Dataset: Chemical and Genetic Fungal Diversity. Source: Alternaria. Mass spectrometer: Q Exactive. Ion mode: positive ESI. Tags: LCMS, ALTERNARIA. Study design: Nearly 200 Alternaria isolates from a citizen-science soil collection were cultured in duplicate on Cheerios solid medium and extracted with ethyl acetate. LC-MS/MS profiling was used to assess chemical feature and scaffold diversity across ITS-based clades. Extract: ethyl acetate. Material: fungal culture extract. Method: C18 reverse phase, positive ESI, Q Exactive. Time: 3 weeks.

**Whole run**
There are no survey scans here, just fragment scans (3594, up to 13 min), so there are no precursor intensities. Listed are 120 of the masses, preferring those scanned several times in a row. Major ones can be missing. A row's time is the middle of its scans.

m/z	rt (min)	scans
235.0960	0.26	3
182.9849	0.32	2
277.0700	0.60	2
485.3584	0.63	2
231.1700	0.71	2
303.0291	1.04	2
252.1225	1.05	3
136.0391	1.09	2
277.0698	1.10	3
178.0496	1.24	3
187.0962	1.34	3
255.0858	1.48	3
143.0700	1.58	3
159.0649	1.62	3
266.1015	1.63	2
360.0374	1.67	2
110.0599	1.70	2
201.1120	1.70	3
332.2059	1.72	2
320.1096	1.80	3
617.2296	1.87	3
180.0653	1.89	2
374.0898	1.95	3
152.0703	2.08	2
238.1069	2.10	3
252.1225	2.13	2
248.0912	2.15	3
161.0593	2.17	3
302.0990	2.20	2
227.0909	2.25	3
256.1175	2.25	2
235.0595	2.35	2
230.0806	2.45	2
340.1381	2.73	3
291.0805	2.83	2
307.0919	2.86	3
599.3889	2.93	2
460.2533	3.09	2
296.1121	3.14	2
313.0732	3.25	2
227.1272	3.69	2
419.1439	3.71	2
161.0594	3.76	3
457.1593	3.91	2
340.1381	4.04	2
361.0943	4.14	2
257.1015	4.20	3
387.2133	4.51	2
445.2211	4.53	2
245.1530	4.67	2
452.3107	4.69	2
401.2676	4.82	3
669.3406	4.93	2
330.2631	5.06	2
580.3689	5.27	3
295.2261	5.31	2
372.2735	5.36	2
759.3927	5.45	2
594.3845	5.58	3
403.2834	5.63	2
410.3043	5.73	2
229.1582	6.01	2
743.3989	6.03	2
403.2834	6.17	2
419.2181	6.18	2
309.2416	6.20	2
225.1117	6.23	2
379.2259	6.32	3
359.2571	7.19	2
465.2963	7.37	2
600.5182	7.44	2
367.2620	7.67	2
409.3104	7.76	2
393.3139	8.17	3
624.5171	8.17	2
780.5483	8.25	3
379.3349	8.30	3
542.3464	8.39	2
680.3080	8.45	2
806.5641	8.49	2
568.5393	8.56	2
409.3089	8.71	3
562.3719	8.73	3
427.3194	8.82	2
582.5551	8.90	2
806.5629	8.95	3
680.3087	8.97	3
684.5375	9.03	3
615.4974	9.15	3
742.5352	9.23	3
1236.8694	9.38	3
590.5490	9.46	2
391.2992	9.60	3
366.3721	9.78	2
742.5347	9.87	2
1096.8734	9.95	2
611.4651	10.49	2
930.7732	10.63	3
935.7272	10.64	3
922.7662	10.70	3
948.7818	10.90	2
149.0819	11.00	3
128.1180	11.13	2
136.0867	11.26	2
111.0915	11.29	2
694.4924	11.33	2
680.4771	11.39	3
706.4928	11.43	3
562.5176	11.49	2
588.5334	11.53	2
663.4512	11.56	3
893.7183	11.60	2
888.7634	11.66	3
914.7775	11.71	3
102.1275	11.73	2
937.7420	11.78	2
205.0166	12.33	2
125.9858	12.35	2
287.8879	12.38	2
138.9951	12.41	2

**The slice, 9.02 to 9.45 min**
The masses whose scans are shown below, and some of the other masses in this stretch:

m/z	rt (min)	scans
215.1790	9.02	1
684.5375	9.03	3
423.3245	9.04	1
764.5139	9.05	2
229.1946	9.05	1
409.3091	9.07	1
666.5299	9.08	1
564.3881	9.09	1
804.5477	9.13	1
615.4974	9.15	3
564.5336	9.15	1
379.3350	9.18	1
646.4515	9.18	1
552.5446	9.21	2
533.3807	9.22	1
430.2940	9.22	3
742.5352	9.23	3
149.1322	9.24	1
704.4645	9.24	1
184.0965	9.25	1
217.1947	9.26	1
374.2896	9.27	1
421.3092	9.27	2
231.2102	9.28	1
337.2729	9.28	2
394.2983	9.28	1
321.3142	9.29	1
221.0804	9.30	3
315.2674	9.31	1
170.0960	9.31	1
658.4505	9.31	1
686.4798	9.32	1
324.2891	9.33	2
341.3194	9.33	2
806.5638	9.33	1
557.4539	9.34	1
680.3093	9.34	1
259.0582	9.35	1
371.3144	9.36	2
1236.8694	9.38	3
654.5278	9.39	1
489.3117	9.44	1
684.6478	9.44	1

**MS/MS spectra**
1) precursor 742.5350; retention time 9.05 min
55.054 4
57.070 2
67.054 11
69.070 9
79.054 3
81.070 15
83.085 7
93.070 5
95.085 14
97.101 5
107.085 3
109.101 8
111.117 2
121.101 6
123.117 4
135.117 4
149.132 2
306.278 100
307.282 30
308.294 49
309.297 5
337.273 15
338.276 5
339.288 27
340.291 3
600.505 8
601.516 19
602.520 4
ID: [M+H]+ of C41H76NO8P; a weak lead is LNAPE 18:1/N-18:2, CCCCCC=CCC=CCCCCCCCC(=O)NCCOP(=O)(O)OCC(O)COC(=O)CCCCCCCC=CCCCCCCCC or something close to it. Confidence 0.56.
Peak assignments: 67.054: C5H7+; 69.070: C5H9+; 81.070: C6H9+; 83.085: C6H11+; 93.070: C7H9+; 95.085: C7H11+; 97.101: C7H13+; 109.101: C8H13+; 121.101: C9H13+; 135.117: C10H15+; 306.278: C20H36NO+; 308.294: C20H38NO+; 337.273: C21H37O3+; 339.288: C21H39O3+; 601.516: C39H69O4+ (loss of C2H8NO4P)

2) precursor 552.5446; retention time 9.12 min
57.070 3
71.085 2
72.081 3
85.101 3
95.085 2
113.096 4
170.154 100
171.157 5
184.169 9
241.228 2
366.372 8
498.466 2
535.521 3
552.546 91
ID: C34H70N3O2+; most likely C34H69N3O2 as [M+H]+. No structure assigned. Confidence 0.81.
Peak assignments: 170.154: C10H20NO+; 184.169: C11H22NO+; 366.372: C24H48NO+ (loss of C10H22N2O); 552.546: C34H70N3O2+ (precursor)
Chance of each structure for C34H69N3O2 [M+H]+: CCCCCCCCCCCCCCCCCCCC(=O)NCCCCNCCCNC(=O)CCCCCC (in silico), p=0.12; none of these, p=0.88

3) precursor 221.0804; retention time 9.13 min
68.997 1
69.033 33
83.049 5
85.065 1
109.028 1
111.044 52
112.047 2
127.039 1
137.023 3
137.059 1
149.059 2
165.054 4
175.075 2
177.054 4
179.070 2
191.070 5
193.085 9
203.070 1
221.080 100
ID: Ion formula C12H13O4+; adduct and structure open. Confidence 0.99.
Peak assignments: 69.033: C4H5O+ (loss of C8H8O3); 83.049: C5H7O+ (loss of C7H6O3); 111.044: C6H7O2+ (loss of C6H6O2); 137.023: C7H5O3+ (loss of C5H8O); 165.054: C9H9O3+ (loss of C3H4O); 177.054: C10H9O3+ (loss of C2H4O); 179.070: C10H11O3+ (loss of C2H2O); 191.070: C11H11O3+ (loss of CH2O); 193.085: C11H13O3+ (loss of CO); 221.080: C12H13O4+ (precursor)

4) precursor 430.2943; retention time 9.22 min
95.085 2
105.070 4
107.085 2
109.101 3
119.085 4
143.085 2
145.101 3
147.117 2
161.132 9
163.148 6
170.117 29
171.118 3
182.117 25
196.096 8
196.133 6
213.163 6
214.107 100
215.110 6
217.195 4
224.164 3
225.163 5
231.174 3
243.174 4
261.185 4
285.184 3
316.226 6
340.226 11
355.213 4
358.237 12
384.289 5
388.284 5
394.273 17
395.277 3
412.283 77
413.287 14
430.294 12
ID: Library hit: CCC(C)c1c(O)c(C(=O)C2C3C(C)CC(C)CC3C=CC2C2(C)OC2C)c(O)n1C; C26H39NO4; [M+H]+.
Peak assignments: 95.085: C7H11+; 105.070: C8H9+; 107.085: C8H11+; 109.101: C8H13+; 119.085: C9H11+; 143.085: C11H11+; 145.101: C11H13+; 147.117: C11H15+; 161.132: C12H17+; 163.148: C12H19+; 170.117: C9H16NO2+ (piece *c1c(O)c(C(C)CC)n(C)c1O); 182.117: C10H16NO2+; 196.096: C10H14NO3+ (piece *C(=O)c1c(O)c(C(C)CC)n(C)c1O); 196.133: C11H18NO2+; 213.163: C16H21+; 214.107: C10H16NO4+; 217.195: C16H25+; 224.164: C13H22NO2+; 225.163: C17H21+; 231.174: C16H23O+ (loss of C10H17NO3); 243.174: C17H23O+ (loss of C9H17NO3); 261.185: C17H25O2+ (piece *C(=O)C1C2C(C)CC(C)CC2C=CC1C1(C)OC1C); 285.184: C19H25O2+ (loss of C7H15NO2); 316.226: C20H30NO2+ (loss of C6H10O2); 340.226: C22H30NO2+ (loss of C4H10O2); 358.237: C22H32NO3+ (piece *C1C=CC2CC(C)CC(C)C2C1C(=O)c1c(O)c(C(C)CC)n(C)c1O); 384.289: C25H38NO2+ (loss of CH2O2); 388.284: C24H38NO3+ (loss of C2H2O); 394.273: C26H36NO2+ (loss of 2 H2O); 412.283: C26H38NO3+ (loss of H2O); 430.294: C26H40NO4+ (precursor)

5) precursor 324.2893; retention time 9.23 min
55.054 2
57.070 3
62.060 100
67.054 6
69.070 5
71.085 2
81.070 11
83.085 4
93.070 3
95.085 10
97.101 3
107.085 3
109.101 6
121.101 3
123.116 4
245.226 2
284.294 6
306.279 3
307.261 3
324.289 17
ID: Lipid NAE 18:2 (C20H37NO2, [M+H]+); chains and positions are not fixed. Confidence 0.98.
Peak assignments: 62.060: C2H8NO+; 67.054: C5H7+; 69.070: C5H9+; 81.070: C6H9+; 95.085: C7H11+; 109.101: C8H13+; 324.289: C20H38NO2+ (precursor)

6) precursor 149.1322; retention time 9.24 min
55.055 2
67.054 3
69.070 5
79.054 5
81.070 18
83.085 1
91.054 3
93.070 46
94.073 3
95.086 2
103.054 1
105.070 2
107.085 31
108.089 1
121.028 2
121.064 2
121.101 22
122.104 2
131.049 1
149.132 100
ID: Ion formula C11H17+; adduct and structure open. Confidence 1.00.
Peak assignments: 55.055: C4H7+ (loss of C7H10); 67.054: C5H7+ (loss of C6H10); 69.070: C5H9+ (loss of C6H8); 79.054: C6H7+ (loss of C5H10); 81.070: C6H9+ (loss of C5H8); 91.054: C7H7+ (loss of C4H10); 93.070: C7H9+ (loss of C4H8); 105.070: C8H9+ (loss of C3H8); 107.085: C8H11+ (loss of C3H6); 121.101: C9H13+ (loss of C2H4); 149.132: C11H17+ (precursor)

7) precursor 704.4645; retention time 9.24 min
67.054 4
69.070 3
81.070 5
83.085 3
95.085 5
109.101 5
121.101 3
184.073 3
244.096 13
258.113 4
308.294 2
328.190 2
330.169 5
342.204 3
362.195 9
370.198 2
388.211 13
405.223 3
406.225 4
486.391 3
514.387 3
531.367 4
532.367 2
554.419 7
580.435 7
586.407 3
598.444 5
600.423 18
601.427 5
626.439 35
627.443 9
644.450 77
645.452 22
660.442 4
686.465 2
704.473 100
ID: By mass alone: 109.101 C8H13+, 95.085 C7H11+, 81.070 C6H9+.

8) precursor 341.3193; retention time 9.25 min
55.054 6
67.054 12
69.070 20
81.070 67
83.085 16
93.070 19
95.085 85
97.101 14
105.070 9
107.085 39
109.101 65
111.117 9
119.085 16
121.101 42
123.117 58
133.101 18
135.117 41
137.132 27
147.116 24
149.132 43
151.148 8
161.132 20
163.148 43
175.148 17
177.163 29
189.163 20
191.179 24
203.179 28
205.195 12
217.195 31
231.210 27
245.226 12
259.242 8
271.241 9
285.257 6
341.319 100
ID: Ion formula C25H41+; adduct and structure open. Confidence 1.00.
Peak assignments: 55.054: C4H7+; 67.054: C5H7+; 69.070: C5H9+; 81.070: C6H9+; 83.085: C6H11+; 93.070: C7H9+; 95.085: C7H11+; 97.101: C7H13+; 105.070: C8H9+; 107.085: C8H11+; 109.101: C8H13+; 111.117: C8H15+; 119.085: C9H11+; 121.101: C9H13+; 123.117: C9H15+; 133.101: C10H13+; 135.117: C10H15+; 137.132: C10H17+; 147.116: C11H15+ (loss of C14H26); 149.132: C11H17+ (loss of C14H24); 151.148: C11H19+ (loss of C14H22); 161.132: C12H17+ (loss of C13H24); 163.148: C12H19+ (loss of C13H22); 175.148: C13H19+ (loss of C12H22); 177.163: C13H21+ (loss of C12H20); 189.163: C14H21+ (loss of C11H20); 191.179: C14H23+ (loss of C11H18); 203.179: C15H23+ (loss of C10H18); 205.195: C15H25+ (loss of C10H16); 217.195: C16H25+ (loss of C9H16); 231.210: C17H27+ (loss of C8H14); 245.226: C18H29+ (loss of C7H12); 259.242: C19H31+ (loss of C6H10); 271.241: C20H31+ (loss of C5H10); 285.257: C21H33+ (loss of C4H8); 341.319: C25H41+ (precursor)

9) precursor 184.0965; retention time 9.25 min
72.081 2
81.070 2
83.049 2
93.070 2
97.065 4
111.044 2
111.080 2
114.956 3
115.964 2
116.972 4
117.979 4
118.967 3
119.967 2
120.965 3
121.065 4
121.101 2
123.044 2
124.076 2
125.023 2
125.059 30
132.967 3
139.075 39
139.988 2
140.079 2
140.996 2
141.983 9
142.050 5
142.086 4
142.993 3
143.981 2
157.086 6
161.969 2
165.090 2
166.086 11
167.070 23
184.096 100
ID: Ion formula C9H14NO3+; adduct and structure open. Confidence 0.99.
Peak assignments: 72.081: C4H10N+ (loss of C5H4O3); 81.070: C6H9+ (loss of C3H5NO3); 83.049: C5H7O+ (loss of C4H7NO2); 93.070: C7H9+ (loss of C2H5NO3); 97.065: C6H9O+ (loss of C3H5NO2); 111.044: C6H7O2+ (loss of C3H7NO); 111.080: C7H11O+ (loss of C2H3NO2); 121.065: C8H9O+ (loss of CH5NO2); 123.044: C7H7O2+ (loss of C2H7NO); 124.076: C7H10NO+ (loss of C2H4O2); 125.023: C6H5O3+ (loss of C3H9N); 125.059: C7H9O2+ (loss of C2H5NO); 139.075: C8H11O2+ (loss of CH3NO); 142.050: C6H8NO3+ (loss of C3H6); 142.086: C7H12NO2+ (loss of C2H2O); 157.086: C8H13O3+ (loss of HCN); 166.086: C9H12NO2+ (loss of H2O); 167.070: C9H11O3+ (loss of NH3); 184.096: C9H14NO3+ (precursor)

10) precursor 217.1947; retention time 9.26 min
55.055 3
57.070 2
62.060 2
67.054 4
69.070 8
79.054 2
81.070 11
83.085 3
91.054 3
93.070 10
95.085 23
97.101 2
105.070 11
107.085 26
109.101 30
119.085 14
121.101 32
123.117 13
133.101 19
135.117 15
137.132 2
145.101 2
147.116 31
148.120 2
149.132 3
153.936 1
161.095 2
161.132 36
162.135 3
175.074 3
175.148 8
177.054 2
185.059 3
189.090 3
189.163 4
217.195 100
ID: Ion formula C16H25+; adduct and structure open. Confidence 1.00.
Peak assignments: 55.055: C4H7+ (loss of C12H18); 57.070: C4H9+ (loss of C12H16); 67.054: C5H7+ (loss of C11H18); 69.070: C5H9+ (loss of C11H16); 79.054: C6H7+ (loss of C10H18); 81.070: C6H9+ (loss of C10H16); 83.085: C6H11+ (loss of C10H14); 91.054: C7H7+ (loss of C9H18); 93.070: C7H9+ (loss of C9H16); 95.085: C7H11+ (loss of C9H14); 97.101: C7H13+ (loss of C9H12); 105.070: C8H9+ (loss of C8H16); 107.085: C8H11+ (loss of C8H14); 109.101: C8H13+ (loss of C8H12); 119.085: C9H11+ (loss of C7H14); 121.101: C9H13+ (loss of C7H12); 123.117: C9H15+ (loss of C7H10); 133.101: C10H13+ (loss of C6H12); 135.117: C10H15+ (loss of C6H10); 137.132: C10H17+ (loss of C6H8); 145.101: C11H13+ (loss of C5H12); 147.116: C11H15+ (loss of C5H10); 149.132: C11H17+ (loss of C5H8); 161.132: C12H17+ (loss of C4H8); 175.148: C13H19+ (loss of C3H6); 189.163: C14H21+ (loss of C2H4); 217.195: C16H25+ (precursor)

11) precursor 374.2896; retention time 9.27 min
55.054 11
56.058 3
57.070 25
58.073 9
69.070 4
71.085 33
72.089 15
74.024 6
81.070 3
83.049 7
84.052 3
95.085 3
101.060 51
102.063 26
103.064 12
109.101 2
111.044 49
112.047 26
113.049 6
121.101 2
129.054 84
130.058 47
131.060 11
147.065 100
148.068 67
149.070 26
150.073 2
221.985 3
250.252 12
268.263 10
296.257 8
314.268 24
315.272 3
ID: C20H40NO5+; most likely C20H39NO5 as [M+H]+. No structure assigned. This scan alone may not settle the call. Confidence 0.88.
Peak assignments: 55.054: C4H7+; 57.070: C4H9+; 71.085: C5H11+; 74.024: C2H4NO2+; 83.049: C5H7O+; 101.060: C5H9O2+; 111.044: C6H7O2+; 129.054: C6H9O3+; 147.065: C6H11O4+; 250.252: C17H32N+ (loss of C3H8O5); 268.263: C17H34NO+ (loss of C3H6O4); 296.257: C18H34NO2+ (loss of C2H6O3); 314.268: C18H36NO3+ (loss of C2H4O2)
Chance of each structure for C20H39NO5 [M+H]+: CCCCCCCCCCCCCC(CC(O)C(N)C(=O)O)OC(C)=O (in silico), p=0.10; none of these, p=0.90

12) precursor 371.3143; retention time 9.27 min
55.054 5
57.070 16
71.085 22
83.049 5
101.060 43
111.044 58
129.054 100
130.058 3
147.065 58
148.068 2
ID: Putatively Di(2-ethylhexyl) adipate (C22H42O4, [M+H]+): CCCCC(CC)COC(=O)CCCCC(=O)OCC(CC)CCCC Stereochemistry is not determined.
Peak assignments: 55.054: C4H7+; 57.070: C4H9+ (piece *CCCC); 71.085: C5H11+; 83.049: C5H7O+; 101.060: C5H9O2+; 111.044: C6H7O2+; 129.054: C6H9O3+; 147.065: C6H11O4+

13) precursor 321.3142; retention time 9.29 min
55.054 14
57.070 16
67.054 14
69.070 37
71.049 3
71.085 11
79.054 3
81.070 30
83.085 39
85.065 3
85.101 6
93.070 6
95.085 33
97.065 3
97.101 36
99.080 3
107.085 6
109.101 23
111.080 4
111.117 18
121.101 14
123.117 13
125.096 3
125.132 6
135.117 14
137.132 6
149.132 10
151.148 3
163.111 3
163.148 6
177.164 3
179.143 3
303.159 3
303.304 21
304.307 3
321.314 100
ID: Ion formula C22H41O+; adduct and structure open. Confidence 1.00.
Peak assignments: 55.054: C4H7+; 57.070: C4H9+; 67.054: C5H7+; 69.070: C5H9+; 71.049: C4H7O+; 71.085: C5H11+; 79.054: C6H7+; 81.070: C6H9+; 83.085: C6H11+; 85.065: C5H9O+; 85.101: C6H13+; 93.070: C7H9+; 95.085: C7H11+; 97.065: C6H9O+; 97.101: C7H13+; 99.080: C6H11O+; 107.085: C8H11+; 109.101: C8H13+; 111.080: C7H11O+; 111.117: C8H15+; 121.101: C9H13+; 123.117: C9H15+ (loss of C13H26O); 125.096: C8H13O+ (loss of C14H28); 125.132: C9H17+ (loss of C13H24O); 135.117: C10H15+ (loss of C12H26O); 137.132: C10H17+ (loss of C12H24O); 149.132: C11H17+ (loss of C11H24O); 151.148: C11H19+ (loss of C11H22O); 163.148: C12H19+ (loss of C10H22O); 177.164: C13H21+ (loss of C9H20O); 179.143: C12H19O+ (loss of C10H22); 303.304: C22H39+ (loss of H2O); 321.314: C22H41O+ (precursor)

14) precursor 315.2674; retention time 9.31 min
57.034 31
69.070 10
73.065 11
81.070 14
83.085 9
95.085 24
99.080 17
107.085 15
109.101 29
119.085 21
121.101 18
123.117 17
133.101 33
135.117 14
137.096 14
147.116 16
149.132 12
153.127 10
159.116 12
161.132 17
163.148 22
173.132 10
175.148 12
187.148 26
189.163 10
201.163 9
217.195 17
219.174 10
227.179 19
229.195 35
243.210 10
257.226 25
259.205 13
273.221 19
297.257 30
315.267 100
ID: Ion formula C22H35O+; adduct and structure open. Confidence 0.99.
Peak assignments: 57.034: C3H5O+; 69.070: C5H9+; 73.065: C4H9O+; 81.070: C6H9+; 83.085: C6H11+; 95.085: C7H11+; 99.080: C6H11O+; 107.085: C8H11+; 109.101: C8H13+; 119.085: C9H11+ (loss of C13H24O); 121.101: C9H13+ (loss of C13H22O); 123.117: C9H15+ (loss of C13H20O); 133.101: C10H13+ (loss of C12H22O); 135.117: C10H15+ (loss of C12H20O); 137.096: C9H13O+ (loss of C13H22); 147.116: C11H15+ (loss of C11H20O); 149.132: C11H17+ (loss of C11H18O); 153.127: C10H17O+ (loss of C12H18); 159.116: C12H15+ (loss of C10H20O); 161.132: C12H17+ (loss of C10H18O); 163.148: C12H19+ (loss of C10H16O); 173.132: C13H17+ (loss of C9H18O); 175.148: C13H19+ (loss of C9H16O); 187.148: C14H19+ (loss of C8H16O); 189.163: C14H21+ (loss of C8H14O); 201.163: C15H21+ (loss of C7H14O); 217.195: C16H25+ (loss of C6H10O); 219.174: C15H23O+ (loss of C7H12); 227.179: C17H23+ (loss of C5H12O); 229.195: C17H25+ (loss of C5H10O); 243.210: C18H27+ (loss of C4H8O); 257.226: C19H29+ (loss of C3H6O); 259.205: C18H27O+ (loss of C4H8); 273.221: C19H29O+ (loss of C3H6); 297.257: C22H33+ (loss of H2O); 315.267: C22H35O+ (precursor)
Chance of each structure for C22H34O [M+H]+: C=CC1(C)CC=C2C(CCC3C(C)(C(=O)CC)CCCC23C)C1, p=0.12; none of these, p=0.88

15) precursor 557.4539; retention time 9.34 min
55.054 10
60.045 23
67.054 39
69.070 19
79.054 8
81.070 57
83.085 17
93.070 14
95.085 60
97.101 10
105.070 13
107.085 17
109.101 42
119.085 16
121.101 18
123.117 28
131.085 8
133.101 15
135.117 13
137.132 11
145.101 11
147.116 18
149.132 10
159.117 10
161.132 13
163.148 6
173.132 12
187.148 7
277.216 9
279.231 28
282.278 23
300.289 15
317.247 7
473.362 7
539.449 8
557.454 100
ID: Ion formula C36H61O4+; adduct and structure open. Confidence 1.00.
Peak assignments: 55.054: C4H7+; 67.054: C5H7+; 69.070: C5H9+; 79.054: C6H7+; 81.070: C6H9+; 83.085: C6H11+; 93.070: C7H9+; 95.085: C7H11+; 97.101: C7H13+; 105.070: C8H9+; 107.085: C8H11+; 109.101: C8H13+; 119.085: C9H11+; 121.101: C9H13+; 123.117: C9H15+; 131.085: C10H11+; 133.101: C10H13+; 135.117: C10H15+; 137.132: C10H17+; 145.101: C11H13+; 147.116: C11H15+; 149.132: C11H17+; 159.117: C12H15+; 161.132: C12H17+; 163.148: C12H19+; 173.132: C13H17+; 187.148: C14H19+; 277.216: C18H29O2+; 279.231: C18H31O2+; 317.247: C21H33O2+; 473.362: C30H49O4+ (loss of C6H12); 557.454: C36H61O4+ (precursor)

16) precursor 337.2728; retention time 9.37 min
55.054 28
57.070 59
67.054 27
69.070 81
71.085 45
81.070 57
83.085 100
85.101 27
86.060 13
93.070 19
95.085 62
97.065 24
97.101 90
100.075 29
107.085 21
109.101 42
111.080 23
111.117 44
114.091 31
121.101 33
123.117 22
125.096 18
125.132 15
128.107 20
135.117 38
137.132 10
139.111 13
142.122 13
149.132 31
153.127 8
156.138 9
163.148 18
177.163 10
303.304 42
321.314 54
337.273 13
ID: Ion formula C21H37O3+; adduct and structure open. Confidence 0.95.
Peak assignments: 55.054: C4H7+; 57.070: C4H9+; 67.054: C5H7+; 69.070: C5H9+; 71.085: C5H11+; 81.070: C6H9+; 83.085: C6H11+; 85.101: C6H13+; 93.070: C7H9+; 95.085: C7H11+; 97.065: C6H9O+; 97.101: C7H13+; 107.085: C8H11+; 109.101: C8H13+; 111.080: C7H11O+; 111.117: C8H15+; 121.101: C9H13+; 123.117: C9H15+; 125.096: C8H13O+; 125.132: C9H17+; 135.117: C10H15+; 137.132: C10H17+; 139.111: C9H15O+ (loss of C12H22O2); 149.132: C11H17+ (loss of C10H20O3); 153.127: C10H17O+ (loss of C11H20O2); 163.148: C12H19+ (loss of C9H18O3); 177.163: C13H21+ (loss of C8H16O3); 337.273: C21H37O3+ (precursor)

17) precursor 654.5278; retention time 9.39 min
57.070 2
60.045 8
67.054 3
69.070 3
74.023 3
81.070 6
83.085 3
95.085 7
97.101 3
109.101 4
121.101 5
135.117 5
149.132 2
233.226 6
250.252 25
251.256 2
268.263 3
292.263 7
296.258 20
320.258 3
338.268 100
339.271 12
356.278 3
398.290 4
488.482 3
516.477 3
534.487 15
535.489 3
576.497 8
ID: Ion formula probably C38H72NO7+. Confidence 0.82.
Peak assignments: 81.070: C6H9+; 95.085: C7H11+; 121.101: C9H13+; 135.117: C10H15+; 233.226: C17H29+; 250.252: C17H32N+; 292.263: C19H34NO+; 296.258: C18H34NO2+; 338.268: C20H36NO3+; 398.290: C22H40NO5+; 534.487: C34H64NO3+ (loss of C4H8O4); 576.497: C36H66NO4+ (loss of C2H6O3)

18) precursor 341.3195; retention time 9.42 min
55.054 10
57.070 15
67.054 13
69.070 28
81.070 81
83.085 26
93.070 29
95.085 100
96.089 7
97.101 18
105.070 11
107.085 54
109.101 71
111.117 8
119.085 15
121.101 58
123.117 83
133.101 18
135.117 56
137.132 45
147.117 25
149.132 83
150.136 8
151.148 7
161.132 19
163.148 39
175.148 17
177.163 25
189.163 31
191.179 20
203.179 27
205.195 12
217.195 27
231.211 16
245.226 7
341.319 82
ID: Ion formula C25H41+; adduct and structure open. Confidence 1.00.
Peak assignments: 55.054: C4H7+; 57.070: C4H9+; 67.054: C5H7+; 69.070: C5H9+; 81.070: C6H9+; 83.085: C6H11+; 93.070: C7H9+; 95.085: C7H11+; 97.101: C7H13+; 105.070: C8H9+; 107.085: C8H11+; 109.101: C8H13+; 111.117: C8H15+; 119.085: C9H11+; 121.101: C9H13+; 123.117: C9H15+; 133.101: C10H13+; 135.117: C10H15+; 137.132: C10H17+; 147.117: C11H15+ (loss of C14H26); 149.132: C11H17+ (loss of C14H24); 151.148: C11H19+ (loss of C14H22); 161.132: C12H17+ (loss of C13H24); 163.148: C12H19+ (loss of C13H22); 175.148: C13H19+ (loss of C12H22); 177.163: C13H21+ (loss of C12H20); 189.163: C14H21+ (loss of C11H20); 191.179: C14H23+ (loss of C11H18); 203.179: C15H23+ (loss of C10H18); 205.195: C15H25+ (loss of C10H16); 217.195: C16H25+ (loss of C9H16); 231.211: C17H27+ (loss of C8H14); 245.226: C18H29+ (loss of C7H12); 341.319: C25H41+ (precursor)

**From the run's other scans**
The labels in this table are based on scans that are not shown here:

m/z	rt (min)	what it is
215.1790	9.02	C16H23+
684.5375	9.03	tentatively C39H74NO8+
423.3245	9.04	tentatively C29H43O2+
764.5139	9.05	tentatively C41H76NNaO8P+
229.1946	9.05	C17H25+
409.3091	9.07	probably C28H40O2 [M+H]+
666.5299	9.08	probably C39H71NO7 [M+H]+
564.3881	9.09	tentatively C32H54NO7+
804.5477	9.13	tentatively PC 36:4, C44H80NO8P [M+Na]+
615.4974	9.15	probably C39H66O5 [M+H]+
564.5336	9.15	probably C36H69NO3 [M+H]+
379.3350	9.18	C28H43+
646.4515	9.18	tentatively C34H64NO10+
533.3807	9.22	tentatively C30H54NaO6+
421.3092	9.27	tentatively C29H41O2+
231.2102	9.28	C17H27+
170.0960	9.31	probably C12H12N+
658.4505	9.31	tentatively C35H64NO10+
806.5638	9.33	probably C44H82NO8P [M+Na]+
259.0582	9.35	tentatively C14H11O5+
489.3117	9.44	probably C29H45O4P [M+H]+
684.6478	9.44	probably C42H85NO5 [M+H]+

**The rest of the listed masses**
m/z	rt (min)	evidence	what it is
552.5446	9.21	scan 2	probably C34H69N3O2 [M+H]+
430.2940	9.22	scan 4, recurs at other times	putatively CCC(C)c1c(O)c(C(=O)C2C3C(C)CC(C)CC3C=CC2C2(C)OC2C)c(O)n1C, C26H39NO4 [M+H]+ (perhaps background, or a peak's tail)
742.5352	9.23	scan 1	tentatively LNAPE 18:1/N-18:2 or an isomer, C41H76NO8P [M+H]+
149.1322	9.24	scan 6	C11H17+
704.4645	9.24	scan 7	not assigned
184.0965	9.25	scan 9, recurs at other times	C9H14NO3+ (perhaps background, or a peak's tail)
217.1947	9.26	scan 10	C16H25+
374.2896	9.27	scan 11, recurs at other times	probably C20H39NO5 [M+H]+ (perhaps background, or a peak's tail)
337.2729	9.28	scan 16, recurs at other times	C21H37O3+ (perhaps background, or a peak's tail)
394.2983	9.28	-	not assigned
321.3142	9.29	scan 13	C22H41O+
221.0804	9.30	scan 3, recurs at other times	C12H13O4+ (perhaps background, or a peak's tail)
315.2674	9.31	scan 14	C22H35O+
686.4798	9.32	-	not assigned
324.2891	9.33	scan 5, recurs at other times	NAE 18:2, C20H37NO2 [M+H]+ (perhaps background, or a peak's tail)
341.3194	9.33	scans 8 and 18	C25H41+
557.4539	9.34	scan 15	C36H61O4+
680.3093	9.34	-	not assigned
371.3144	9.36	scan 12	putatively Di(2-ethylhexyl) adipate, C22H42O4 [M+H]+, usually a lab contaminant
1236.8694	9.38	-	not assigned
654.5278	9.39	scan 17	tentatively C38H72NO7+